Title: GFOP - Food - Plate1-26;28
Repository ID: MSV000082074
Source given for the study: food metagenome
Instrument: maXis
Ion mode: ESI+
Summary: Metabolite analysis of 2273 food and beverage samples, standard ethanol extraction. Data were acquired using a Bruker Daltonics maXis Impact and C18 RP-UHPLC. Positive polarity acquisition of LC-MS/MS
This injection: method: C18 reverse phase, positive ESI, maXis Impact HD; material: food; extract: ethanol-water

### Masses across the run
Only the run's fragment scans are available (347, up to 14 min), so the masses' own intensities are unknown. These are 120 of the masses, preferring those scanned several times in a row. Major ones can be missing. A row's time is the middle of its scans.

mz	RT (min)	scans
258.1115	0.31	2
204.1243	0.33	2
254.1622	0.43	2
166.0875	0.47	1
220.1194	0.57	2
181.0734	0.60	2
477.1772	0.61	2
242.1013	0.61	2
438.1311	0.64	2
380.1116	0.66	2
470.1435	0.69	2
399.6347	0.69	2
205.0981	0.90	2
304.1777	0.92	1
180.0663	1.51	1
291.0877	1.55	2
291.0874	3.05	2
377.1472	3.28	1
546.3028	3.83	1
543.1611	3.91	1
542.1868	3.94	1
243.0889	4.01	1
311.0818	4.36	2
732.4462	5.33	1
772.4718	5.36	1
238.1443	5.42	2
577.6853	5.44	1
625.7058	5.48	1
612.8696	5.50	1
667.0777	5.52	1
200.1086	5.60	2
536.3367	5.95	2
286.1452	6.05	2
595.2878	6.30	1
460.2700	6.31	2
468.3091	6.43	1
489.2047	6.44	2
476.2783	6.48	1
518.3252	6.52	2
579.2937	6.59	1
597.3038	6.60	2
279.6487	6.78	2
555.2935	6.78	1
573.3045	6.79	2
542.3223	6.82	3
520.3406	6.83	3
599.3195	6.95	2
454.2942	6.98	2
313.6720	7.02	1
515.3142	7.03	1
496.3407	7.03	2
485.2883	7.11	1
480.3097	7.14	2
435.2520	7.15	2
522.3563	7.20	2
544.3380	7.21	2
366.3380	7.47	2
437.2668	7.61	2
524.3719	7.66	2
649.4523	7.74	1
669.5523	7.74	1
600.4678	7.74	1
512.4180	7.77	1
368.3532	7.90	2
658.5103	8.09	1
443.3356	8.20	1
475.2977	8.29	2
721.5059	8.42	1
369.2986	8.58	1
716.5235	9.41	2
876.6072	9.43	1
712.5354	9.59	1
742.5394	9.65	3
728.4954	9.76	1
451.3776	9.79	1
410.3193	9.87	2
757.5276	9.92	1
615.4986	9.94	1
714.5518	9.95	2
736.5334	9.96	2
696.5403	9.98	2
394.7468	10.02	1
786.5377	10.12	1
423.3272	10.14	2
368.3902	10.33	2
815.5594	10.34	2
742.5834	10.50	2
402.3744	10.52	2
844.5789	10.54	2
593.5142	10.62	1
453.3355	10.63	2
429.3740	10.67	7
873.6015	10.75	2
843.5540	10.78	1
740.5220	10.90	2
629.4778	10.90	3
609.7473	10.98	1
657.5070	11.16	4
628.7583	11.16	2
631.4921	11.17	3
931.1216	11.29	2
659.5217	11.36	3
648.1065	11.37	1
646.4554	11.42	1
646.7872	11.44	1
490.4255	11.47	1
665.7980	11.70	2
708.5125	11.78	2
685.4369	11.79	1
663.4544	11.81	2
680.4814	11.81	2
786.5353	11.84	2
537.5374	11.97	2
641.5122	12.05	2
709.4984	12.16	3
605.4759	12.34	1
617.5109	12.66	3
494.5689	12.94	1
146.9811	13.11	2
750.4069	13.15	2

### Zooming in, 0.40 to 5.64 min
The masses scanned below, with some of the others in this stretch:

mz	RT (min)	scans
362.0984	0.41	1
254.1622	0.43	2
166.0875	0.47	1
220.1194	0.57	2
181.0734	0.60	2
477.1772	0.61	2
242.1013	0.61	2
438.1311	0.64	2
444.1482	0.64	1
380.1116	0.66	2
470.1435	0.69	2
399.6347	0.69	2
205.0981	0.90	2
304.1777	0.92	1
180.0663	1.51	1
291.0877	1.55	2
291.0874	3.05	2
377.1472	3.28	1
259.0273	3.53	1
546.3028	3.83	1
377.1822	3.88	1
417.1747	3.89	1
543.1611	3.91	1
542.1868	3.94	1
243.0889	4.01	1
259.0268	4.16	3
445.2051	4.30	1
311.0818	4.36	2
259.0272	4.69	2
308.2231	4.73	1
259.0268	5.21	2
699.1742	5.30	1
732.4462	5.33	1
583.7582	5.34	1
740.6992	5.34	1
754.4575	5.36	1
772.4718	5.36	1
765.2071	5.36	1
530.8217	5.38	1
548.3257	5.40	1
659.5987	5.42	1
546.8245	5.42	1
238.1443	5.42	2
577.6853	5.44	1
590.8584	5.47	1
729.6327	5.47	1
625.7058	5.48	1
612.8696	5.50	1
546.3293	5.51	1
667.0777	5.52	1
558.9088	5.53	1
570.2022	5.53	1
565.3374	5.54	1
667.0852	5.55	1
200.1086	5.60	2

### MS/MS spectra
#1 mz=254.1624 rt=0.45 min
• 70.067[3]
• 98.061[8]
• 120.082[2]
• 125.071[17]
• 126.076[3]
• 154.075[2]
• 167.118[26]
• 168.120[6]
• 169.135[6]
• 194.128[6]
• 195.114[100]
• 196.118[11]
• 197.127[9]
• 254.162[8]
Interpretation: Tentatively Verpacamide A, NC(N)=NCCCC1NC(=O)C2CCCN2C1=O or a related isomer (C11H19N5O2, [M+H]+). Confidence 0.67. Class: Carboxylic acids and derivatives.
Peaks:
  254.162: C11H20N5O2+ (precursor)
  195.114: C10H15N2O2+ (loss of CH5N3)
  169.135: C9H17N2O+ (loss of C2H3N3O)
  167.118: C9H15N2O+ (loss of C2H5N3O)
  125.071: C6H9N2O+ (loss of C5H11N3O)
  98.061: C5H8NO+ (loss of C6H12N4O)

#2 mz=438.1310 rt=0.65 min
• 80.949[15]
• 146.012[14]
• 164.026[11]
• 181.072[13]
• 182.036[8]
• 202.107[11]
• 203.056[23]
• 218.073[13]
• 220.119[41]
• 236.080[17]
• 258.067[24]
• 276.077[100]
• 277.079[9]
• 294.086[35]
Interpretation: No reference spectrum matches. Candidate ion formulas, none certain: C19H26ClNNaO7+, score 0.10. Neutral losses: C6H10O5 to 276.077, C6H12O6 to 258.067.

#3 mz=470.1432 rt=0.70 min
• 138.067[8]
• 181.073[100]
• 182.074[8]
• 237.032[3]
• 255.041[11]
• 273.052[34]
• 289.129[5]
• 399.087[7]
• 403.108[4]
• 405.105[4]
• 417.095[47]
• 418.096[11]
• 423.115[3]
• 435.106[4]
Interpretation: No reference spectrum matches. Candidate ion formulas, none certain: C22H25NNaO9+, score 0.15.

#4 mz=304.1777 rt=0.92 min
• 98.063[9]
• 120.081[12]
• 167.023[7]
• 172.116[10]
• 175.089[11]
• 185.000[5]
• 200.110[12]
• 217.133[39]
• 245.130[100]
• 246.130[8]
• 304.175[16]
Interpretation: [M+H]+ of C15H21N5O2; probably N=C(N)NCCCC1NC(=O)C(Cc2ccccc2)NC1=O or a near isomer. Confidence 0.79. Class: Carboxylic acids and derivatives.
Peaks:
  245.130: C14H17N2O2+ (loss of CH5N3)
  200.110: C13H14NO+ (loss of C2H8N4O)
  175.089: C10H11N2O+ (loss of C5H11N3O)
  120.081: C8H10N+ (loss of C7H12N4O2)

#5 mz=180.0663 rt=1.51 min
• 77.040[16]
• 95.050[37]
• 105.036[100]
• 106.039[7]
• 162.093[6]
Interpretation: Composition C9H10NO3+; not identified further. A better scan would help confirm this. Some main peaks are unassigned, so the spectrum may be mixed.

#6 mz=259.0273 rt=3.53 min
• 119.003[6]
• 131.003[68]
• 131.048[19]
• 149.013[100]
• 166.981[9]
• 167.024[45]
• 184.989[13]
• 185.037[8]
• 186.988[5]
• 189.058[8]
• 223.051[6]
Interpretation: Likely metal adduct ion. Confidence 0.82.

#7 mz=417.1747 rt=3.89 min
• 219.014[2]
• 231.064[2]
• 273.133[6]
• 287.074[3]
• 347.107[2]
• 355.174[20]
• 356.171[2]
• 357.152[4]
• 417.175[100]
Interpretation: [M+Na]+ of C17H30O10; probably CCCC(C)OC1OC(COC(=O)CC(C)(O)CC(=O)O)C(O)C(O)C1O or a near isomer. Confidence 0.72.
Peaks:
  417.175: C17H30NaO10+ (precursor)
  355.174: C16H28NaO7+ (loss of CH2O3)
  287.074: C10H16NaO8+ (loss of C7H14O2)
  273.133: C11H22NaO6+ (loss of C6H8O4)

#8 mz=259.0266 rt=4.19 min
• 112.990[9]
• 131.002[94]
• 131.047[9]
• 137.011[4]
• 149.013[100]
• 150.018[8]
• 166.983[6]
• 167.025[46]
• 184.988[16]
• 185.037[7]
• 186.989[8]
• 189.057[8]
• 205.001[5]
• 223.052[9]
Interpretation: Likely metal adduct ion. Confidence 0.82.

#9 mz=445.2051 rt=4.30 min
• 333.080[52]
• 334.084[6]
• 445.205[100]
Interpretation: Tentatively 1-Octen-3-yl primeveroside, C=CC(CCCCC)OC1OC(COC2OCC(O)C(O)C2O)C(O)C(O)C1O or a related isomer (C19H34O10, [M+Na]+). Confidence 0.59. Class: Fatty Acyls. A better scan would help confirm this.
Ranked candidates for C19H34O10 [M+Na]+:
  1-Octen-3-yl primeveroside, C=CC(CCCCC)OC1OC(COC2OCC(O)C(O)C2O)C(O)C(O)C1O (0.30)
  something else (0.70)
Peaks:
  445.205: C19H34NaO10+ (precursor)
  333.080: C11H18NaO10+ (loss of C8H16)

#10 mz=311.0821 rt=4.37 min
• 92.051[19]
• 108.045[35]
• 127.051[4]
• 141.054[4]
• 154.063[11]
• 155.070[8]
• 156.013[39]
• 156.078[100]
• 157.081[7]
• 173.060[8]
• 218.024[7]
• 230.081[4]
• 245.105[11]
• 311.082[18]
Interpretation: [M+H]+ of C12H14N4O4S, probably Sulfadimethoxine, COc1cc(NS(=O)(=O)c2ccc(N)cc2)nc(OC)n1. Confidence 0.79. Class: Benzene and substituted derivatives.
Ranked candidates for C12H14N4O4S [M+H]+:
  Sulfadimethoxine, COc1cc(NS(=O)(=O)c2ccc(N)cc2)nc(OC)n1 (0.79)
  sulphamoprine, COc1cc(OC)nc(NS(=O)(=O)c2ccc(N)cc2)n1 (0.09)
  Sulfadoxine, COc1ncnc(NS(=O)(=O)c2ccc(N)cc2)c1OC (0.05)
  something else (0.07)
Peaks:
  311.082: C12H15N4O4S+ (precursor)
  245.105: C12H13N4O2+ (loss of H2O2S)
  218.024: C6H8N3O4S+ (*S(=O)(=O)Nc1cc(OC)nc(OC)n1)
  156.078: C6H10N3O2+ (*Nc1cc(OC)nc(OC)n1)
  156.013: C6H6NO2S+ (*S(=O)(=O)c1ccc(N)cc1)
  154.063: C6H8N3O2+ (*Nc1cc(OC)nc(OC)n1)
  108.045: C6H6NO+
  92.051: C6H6N+ (*c1ccc(N)cc1)

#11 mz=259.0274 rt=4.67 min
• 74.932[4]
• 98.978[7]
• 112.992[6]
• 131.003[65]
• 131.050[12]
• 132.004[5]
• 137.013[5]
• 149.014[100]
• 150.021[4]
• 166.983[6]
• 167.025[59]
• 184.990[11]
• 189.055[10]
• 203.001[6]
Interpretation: Likely metal adduct ion. Confidence 0.82.

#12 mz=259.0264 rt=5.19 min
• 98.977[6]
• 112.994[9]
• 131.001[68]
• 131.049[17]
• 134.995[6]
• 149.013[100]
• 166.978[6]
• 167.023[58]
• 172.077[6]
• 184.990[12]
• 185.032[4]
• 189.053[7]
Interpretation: Likely metal adduct ion. Confidence 0.82.

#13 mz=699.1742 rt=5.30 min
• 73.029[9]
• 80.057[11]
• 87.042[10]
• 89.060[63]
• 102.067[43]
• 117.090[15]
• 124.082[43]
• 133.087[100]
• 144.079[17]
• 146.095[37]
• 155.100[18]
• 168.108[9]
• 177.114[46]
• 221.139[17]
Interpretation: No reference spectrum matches. No formula scored well. Low-mass fragments fit 89.060 C4H9O2+, 73.029 C3H5O2+. Often a marker: 89.060 (polyethylene glycol unit); isomers are possible.

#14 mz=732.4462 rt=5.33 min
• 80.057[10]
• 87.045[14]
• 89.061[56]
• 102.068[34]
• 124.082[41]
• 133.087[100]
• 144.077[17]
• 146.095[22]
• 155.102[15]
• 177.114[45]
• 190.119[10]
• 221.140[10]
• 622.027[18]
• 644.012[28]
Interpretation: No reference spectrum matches. No formula scored well. Low-mass fragments fit 144.077 C5H10N3O2+, 89.061 C4H9O2+, 87.045 C4H7O2+. Often a marker: 89.061 (polyethylene glycol unit); isomers are possible.

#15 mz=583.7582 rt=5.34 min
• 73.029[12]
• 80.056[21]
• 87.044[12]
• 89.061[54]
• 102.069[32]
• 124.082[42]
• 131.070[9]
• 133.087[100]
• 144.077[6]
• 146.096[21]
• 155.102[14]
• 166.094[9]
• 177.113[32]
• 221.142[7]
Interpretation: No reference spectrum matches. No formula scored well. Low-mass fragments fit 144.077 C5H10N3O2+, 89.061 C4H9O2+, 87.044 C4H7O2+, 73.029 C3H5O2+. Often a marker: 89.061 (polyethylene glycol unit); isomers are possible.

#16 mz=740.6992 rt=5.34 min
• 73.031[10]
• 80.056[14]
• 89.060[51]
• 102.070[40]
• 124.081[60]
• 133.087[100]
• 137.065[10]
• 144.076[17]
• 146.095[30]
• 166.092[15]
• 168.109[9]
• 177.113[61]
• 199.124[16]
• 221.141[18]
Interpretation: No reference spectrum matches. No formula scored well. Low-mass fragments fit 89.060 C4H9O2+. Often a marker: 89.060 (polyethylene glycol unit); isomers are possible.

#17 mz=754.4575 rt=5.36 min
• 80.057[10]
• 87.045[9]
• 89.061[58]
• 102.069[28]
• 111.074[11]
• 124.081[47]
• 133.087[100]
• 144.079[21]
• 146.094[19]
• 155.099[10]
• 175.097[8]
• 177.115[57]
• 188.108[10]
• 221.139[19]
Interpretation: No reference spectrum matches. No formula scored well. Low-mass fragments fit 89.061 C4H9O2+, 87.045 C4H7O2+. Often a marker: 89.061 (polyethylene glycol unit); isomers are possible.

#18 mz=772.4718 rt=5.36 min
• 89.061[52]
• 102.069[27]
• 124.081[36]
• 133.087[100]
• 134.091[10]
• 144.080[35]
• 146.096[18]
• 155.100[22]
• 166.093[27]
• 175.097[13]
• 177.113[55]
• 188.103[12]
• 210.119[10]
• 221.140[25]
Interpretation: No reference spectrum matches. No formula scored well. Low-mass fragments fit 89.061 C4H9O2+. Often a marker: 89.061 (polyethylene glycol unit); isomers are possible.

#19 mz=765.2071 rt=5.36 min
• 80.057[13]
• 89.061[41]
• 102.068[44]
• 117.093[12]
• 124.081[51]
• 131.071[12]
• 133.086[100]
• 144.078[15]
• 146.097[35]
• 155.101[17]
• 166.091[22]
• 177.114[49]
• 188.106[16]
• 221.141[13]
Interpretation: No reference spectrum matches. No formula scored well. Low-mass fragments fit 117.093 C6H13O2+, 89.061 C4H9O2+. Often a marker: 89.061 (polyethylene glycol unit); isomers are possible.

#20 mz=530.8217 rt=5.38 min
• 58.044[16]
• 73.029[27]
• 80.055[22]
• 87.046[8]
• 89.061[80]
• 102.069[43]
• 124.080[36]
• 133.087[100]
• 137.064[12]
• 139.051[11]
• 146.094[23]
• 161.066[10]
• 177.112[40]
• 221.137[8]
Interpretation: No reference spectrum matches. No formula scored well. Low-mass fragments fit 89.061 C4H9O2+, 87.046 C4H7O2+, 73.029 C3H5O2+. Often a marker: 89.061 (polyethylene glycol unit); isomers are possible.

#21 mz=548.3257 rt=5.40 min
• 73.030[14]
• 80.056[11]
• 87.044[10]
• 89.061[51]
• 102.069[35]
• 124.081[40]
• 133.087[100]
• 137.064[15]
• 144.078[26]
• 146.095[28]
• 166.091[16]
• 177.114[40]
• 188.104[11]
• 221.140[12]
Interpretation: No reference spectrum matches. No formula scored well. Low-mass fragments fit 89.061 C4H9O2+, 87.044 C4H7O2+, 73.030 C3H5O2+. Often a marker: 89.061 (polyethylene glycol unit); isomers are possible.

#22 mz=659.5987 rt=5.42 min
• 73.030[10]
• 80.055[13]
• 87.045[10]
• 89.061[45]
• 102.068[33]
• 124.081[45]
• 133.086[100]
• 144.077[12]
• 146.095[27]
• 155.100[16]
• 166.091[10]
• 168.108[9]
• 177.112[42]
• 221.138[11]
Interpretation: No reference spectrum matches. No formula scored well. Low-mass fragments fit 89.061 C4H9O2+, 87.045 C4H7O2+, 73.030 C3H5O2+. Often a marker: 89.061 (polyethylene glycol unit); isomers are possible.

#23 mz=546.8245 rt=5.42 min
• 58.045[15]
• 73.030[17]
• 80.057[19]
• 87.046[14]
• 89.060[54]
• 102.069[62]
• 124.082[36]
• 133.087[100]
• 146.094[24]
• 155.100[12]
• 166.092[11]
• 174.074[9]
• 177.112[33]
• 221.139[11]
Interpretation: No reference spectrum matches. No formula scored well. Low-mass fragments fit 89.060 C4H9O2+, 87.046 C4H7O2+, 73.030 C3H5O2+. Often a marker: 89.060 (polyethylene glycol unit); isomers are possible.

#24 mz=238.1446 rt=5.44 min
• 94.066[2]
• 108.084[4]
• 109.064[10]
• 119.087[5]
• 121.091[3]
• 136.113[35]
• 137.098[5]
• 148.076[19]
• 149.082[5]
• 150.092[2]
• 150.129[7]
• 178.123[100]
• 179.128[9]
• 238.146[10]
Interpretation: Likely formula C13H19NO3 ([M+H]+, ion C13H20NO3+). Confidence 0.85.
Peaks:
  238.146: C13H20NO3+ (precursor)
  178.123: C11H16NO+ (loss of C2H4O2)
  150.129: C10H16N+ (loss of C3H4O3)
  148.076: C9H10NO+ (loss of C4H10O2)
  137.098: C9H13O+ (loss of C4H7NO2)
  136.113: C9H14N+ (loss of C4H6O3)
  119.087: C9H11+ (loss of C4H9NO3)
  109.064: C7H9O+ (loss of C6H11NO2)

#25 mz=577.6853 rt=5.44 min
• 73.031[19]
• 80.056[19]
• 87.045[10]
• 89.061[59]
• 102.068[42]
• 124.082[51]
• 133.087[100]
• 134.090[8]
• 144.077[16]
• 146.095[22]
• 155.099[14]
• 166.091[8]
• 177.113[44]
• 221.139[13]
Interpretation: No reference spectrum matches. No formula scored well. Low-mass fragments fit 89.061 C4H9O2+, 87.045 C4H7O2+. Often a marker: 89.061 (polyethylene glycol unit); isomers are possible.

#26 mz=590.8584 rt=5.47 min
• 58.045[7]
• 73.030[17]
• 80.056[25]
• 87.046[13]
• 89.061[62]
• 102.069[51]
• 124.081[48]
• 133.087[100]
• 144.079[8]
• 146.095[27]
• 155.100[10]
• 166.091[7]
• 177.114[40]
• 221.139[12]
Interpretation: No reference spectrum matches. No formula scored well. Low-mass fragments fit 89.061 C4H9O2+, 87.046 C4H7O2+, 73.030 C3H5O2+. Often a marker: 89.061 (polyethylene glycol unit); isomers are possible.

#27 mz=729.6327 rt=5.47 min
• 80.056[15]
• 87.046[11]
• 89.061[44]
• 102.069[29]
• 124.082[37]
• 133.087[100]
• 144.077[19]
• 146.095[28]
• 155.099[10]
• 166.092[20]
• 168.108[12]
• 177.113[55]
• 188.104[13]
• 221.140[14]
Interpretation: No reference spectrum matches. No formula scored well. Low-mass fragments fit 89.061 C4H9O2+, 87.046 C4H7O2+. Often a marker: 89.061 (polyethylene glycol unit); isomers are possible.

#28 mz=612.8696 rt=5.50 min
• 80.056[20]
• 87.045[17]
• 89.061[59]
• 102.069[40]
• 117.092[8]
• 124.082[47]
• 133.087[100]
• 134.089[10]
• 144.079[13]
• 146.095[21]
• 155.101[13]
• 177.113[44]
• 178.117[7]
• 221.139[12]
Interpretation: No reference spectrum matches. No formula scored well. Low-mass fragments fit 89.061 C4H9O2+, 87.045 C4H7O2+. Often a marker: 89.061 (polyethylene glycol unit); isomers are possible.

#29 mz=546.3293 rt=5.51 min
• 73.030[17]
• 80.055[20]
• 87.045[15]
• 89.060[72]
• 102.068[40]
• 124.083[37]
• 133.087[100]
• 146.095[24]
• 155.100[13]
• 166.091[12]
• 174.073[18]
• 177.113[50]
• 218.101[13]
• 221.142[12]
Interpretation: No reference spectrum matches. No formula scored well. Low-mass fragments fit 89.060 C4H9O2+, 87.045 C4H7O2+, 73.030 C3H5O2+. Often a marker: 89.060 (polyethylene glycol unit); isomers are possible.

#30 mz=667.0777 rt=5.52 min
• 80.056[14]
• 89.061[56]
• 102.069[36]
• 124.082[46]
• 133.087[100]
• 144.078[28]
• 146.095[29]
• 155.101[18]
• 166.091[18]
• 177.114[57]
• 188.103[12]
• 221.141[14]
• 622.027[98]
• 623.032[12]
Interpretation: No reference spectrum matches. No formula scored well. Neutral losses: C2H7N to 622.027. Low-mass fragments fit 89.061 C4H9O2+. Often a marker: 89.061 (polyethylene glycol unit); isomers are possible.

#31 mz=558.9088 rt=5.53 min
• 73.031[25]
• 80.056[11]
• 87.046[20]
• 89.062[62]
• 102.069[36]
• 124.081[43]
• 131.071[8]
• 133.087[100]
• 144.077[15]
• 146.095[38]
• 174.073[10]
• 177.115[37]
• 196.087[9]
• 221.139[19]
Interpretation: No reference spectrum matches. No formula scored well. Low-mass fragments fit 144.077 C5H10N3O2+, 89.062 C4H9O2+, 87.046 C4H7O2+. Often a marker: 89.062 (polyethylene glycol unit); isomers are possible.

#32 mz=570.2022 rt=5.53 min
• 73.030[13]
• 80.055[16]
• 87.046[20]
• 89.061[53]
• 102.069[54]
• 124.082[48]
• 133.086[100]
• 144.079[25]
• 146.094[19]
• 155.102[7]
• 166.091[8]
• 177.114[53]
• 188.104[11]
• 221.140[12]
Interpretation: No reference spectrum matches. No formula scored well. Low-mass fragments fit 89.061 C4H9O2+, 87.046 C4H7O2+, 73.030 C3H5O2+. Often a marker: 89.061 (polyethylene glycol unit); isomers are possible.

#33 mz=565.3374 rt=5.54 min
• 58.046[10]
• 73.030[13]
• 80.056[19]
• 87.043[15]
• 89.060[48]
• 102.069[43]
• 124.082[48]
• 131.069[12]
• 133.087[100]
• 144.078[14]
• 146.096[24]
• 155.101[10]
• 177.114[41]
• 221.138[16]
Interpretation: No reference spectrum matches. No formula scored well. Low-mass fragments fit 89.060 C4H9O2+, 73.030 C3H5O2+. Often a marker: 89.060 (polyethylene glycol unit); isomers are possible.

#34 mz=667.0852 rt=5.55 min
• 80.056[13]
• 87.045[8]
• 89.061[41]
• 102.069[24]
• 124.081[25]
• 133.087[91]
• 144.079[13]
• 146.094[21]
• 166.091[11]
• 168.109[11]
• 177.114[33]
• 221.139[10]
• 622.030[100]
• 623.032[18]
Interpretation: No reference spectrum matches. No formula scored well. Neutral losses: C2H7N to 622.030. Low-mass fragments fit 89.061 C4H9O2+, 87.045 C4H7O2+. Often a marker: 89.061 (polyethylene glycol unit); isomers are possible.

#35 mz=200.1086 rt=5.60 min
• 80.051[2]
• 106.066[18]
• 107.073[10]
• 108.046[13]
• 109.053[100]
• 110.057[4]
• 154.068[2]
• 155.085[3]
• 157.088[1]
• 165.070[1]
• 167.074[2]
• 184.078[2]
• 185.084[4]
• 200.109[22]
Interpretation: Tentatively 3-(4-methylanilino)phenol, Cc1ccc(Nc2cccc(O)c2)cc1 or a related isomer (C13H13NO, [M+H]+). Confidence 0.51. Class: Benzene and substituted derivatives.
Peaks:
  200.109: C13H14NO+ (precursor)
  108.046: C6H6NO+ (loss of C7H8)
  106.066: C7H8N+ (loss of C6H6O)

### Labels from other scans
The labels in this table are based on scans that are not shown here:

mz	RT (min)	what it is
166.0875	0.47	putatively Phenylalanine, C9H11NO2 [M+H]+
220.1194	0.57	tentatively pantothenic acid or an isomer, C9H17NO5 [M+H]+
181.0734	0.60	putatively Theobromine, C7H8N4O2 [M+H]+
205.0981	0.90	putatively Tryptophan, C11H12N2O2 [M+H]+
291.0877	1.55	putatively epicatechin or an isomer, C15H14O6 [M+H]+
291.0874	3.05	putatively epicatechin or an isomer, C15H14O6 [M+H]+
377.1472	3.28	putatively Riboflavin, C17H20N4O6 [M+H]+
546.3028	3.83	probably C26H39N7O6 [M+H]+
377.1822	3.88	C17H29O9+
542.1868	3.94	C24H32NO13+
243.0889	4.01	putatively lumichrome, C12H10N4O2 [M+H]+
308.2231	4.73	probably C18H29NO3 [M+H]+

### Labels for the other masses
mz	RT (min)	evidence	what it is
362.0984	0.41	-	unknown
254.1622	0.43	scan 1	tentatively Verpacamide A or an isomer, C11H19N5O2 [M+H]+
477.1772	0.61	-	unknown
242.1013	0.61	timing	probably [M+Na]+ of the molecule that gives 220.1194 (tentatively pantothenic acid or an isomer)
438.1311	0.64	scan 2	unknown
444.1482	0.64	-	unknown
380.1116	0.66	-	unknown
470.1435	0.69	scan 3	unknown
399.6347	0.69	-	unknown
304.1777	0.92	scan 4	likely N=C(N)NCCCC1NC(=O)C(Cc2ccccc2)NC1=O or an isomer, C15H21N5O2 [M+H]+
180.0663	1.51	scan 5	probably C9H10NO3+ (the spectrum may be mixed)
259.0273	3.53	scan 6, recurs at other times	probably a metal adduct ion (perhaps background, or a peak's tail)
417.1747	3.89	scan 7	likely CCCC(C)OC1OC(COC(=O)CC(C)(O)CC(=O)O)C(O)C(O)C1O or an isomer, C17H30O10 [M+Na]+
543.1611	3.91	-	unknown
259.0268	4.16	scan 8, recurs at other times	probably a metal adduct ion (perhaps background, or a peak's tail)
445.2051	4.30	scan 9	tentatively 1-Octen-3-yl primeveroside or an isomer, C19H34O10 [M+Na]+
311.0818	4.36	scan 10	likely Sulfadimethoxine, C12H14N4O4S [M+H]+, often an added standard
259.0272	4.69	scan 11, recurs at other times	probably a metal adduct ion (perhaps background, or a peak's tail)
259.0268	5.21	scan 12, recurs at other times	probably a metal adduct ion (perhaps background, or a peak's tail)
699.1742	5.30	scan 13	unknown
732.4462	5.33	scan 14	unknown
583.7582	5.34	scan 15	unknown
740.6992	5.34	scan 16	unknown
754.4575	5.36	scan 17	unknown
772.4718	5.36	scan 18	unknown
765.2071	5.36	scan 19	unknown
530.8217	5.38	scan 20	unknown
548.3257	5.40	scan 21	unknown
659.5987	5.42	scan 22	unknown
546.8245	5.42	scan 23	unknown
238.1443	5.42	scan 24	probably C13H19NO3 [M+H]+
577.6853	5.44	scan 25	unknown
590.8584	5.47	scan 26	unknown
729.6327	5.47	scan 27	unknown
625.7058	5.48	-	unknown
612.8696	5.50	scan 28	unknown
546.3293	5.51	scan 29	unknown
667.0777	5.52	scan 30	unknown
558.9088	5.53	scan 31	unknown
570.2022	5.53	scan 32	unknown
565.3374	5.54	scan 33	unknown
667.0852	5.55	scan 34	unknown
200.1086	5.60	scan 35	tentatively 3-(4-methylanilino)phenol or an isomer, C13H13NO [M+H]+

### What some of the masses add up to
- At 0.57 min, 2 masses probably come from one molecule, tentatively pantothenic acid or an isomer (C9H17NO5): 220.1194 [M+H]+ and 242.1013 [M+Na]+.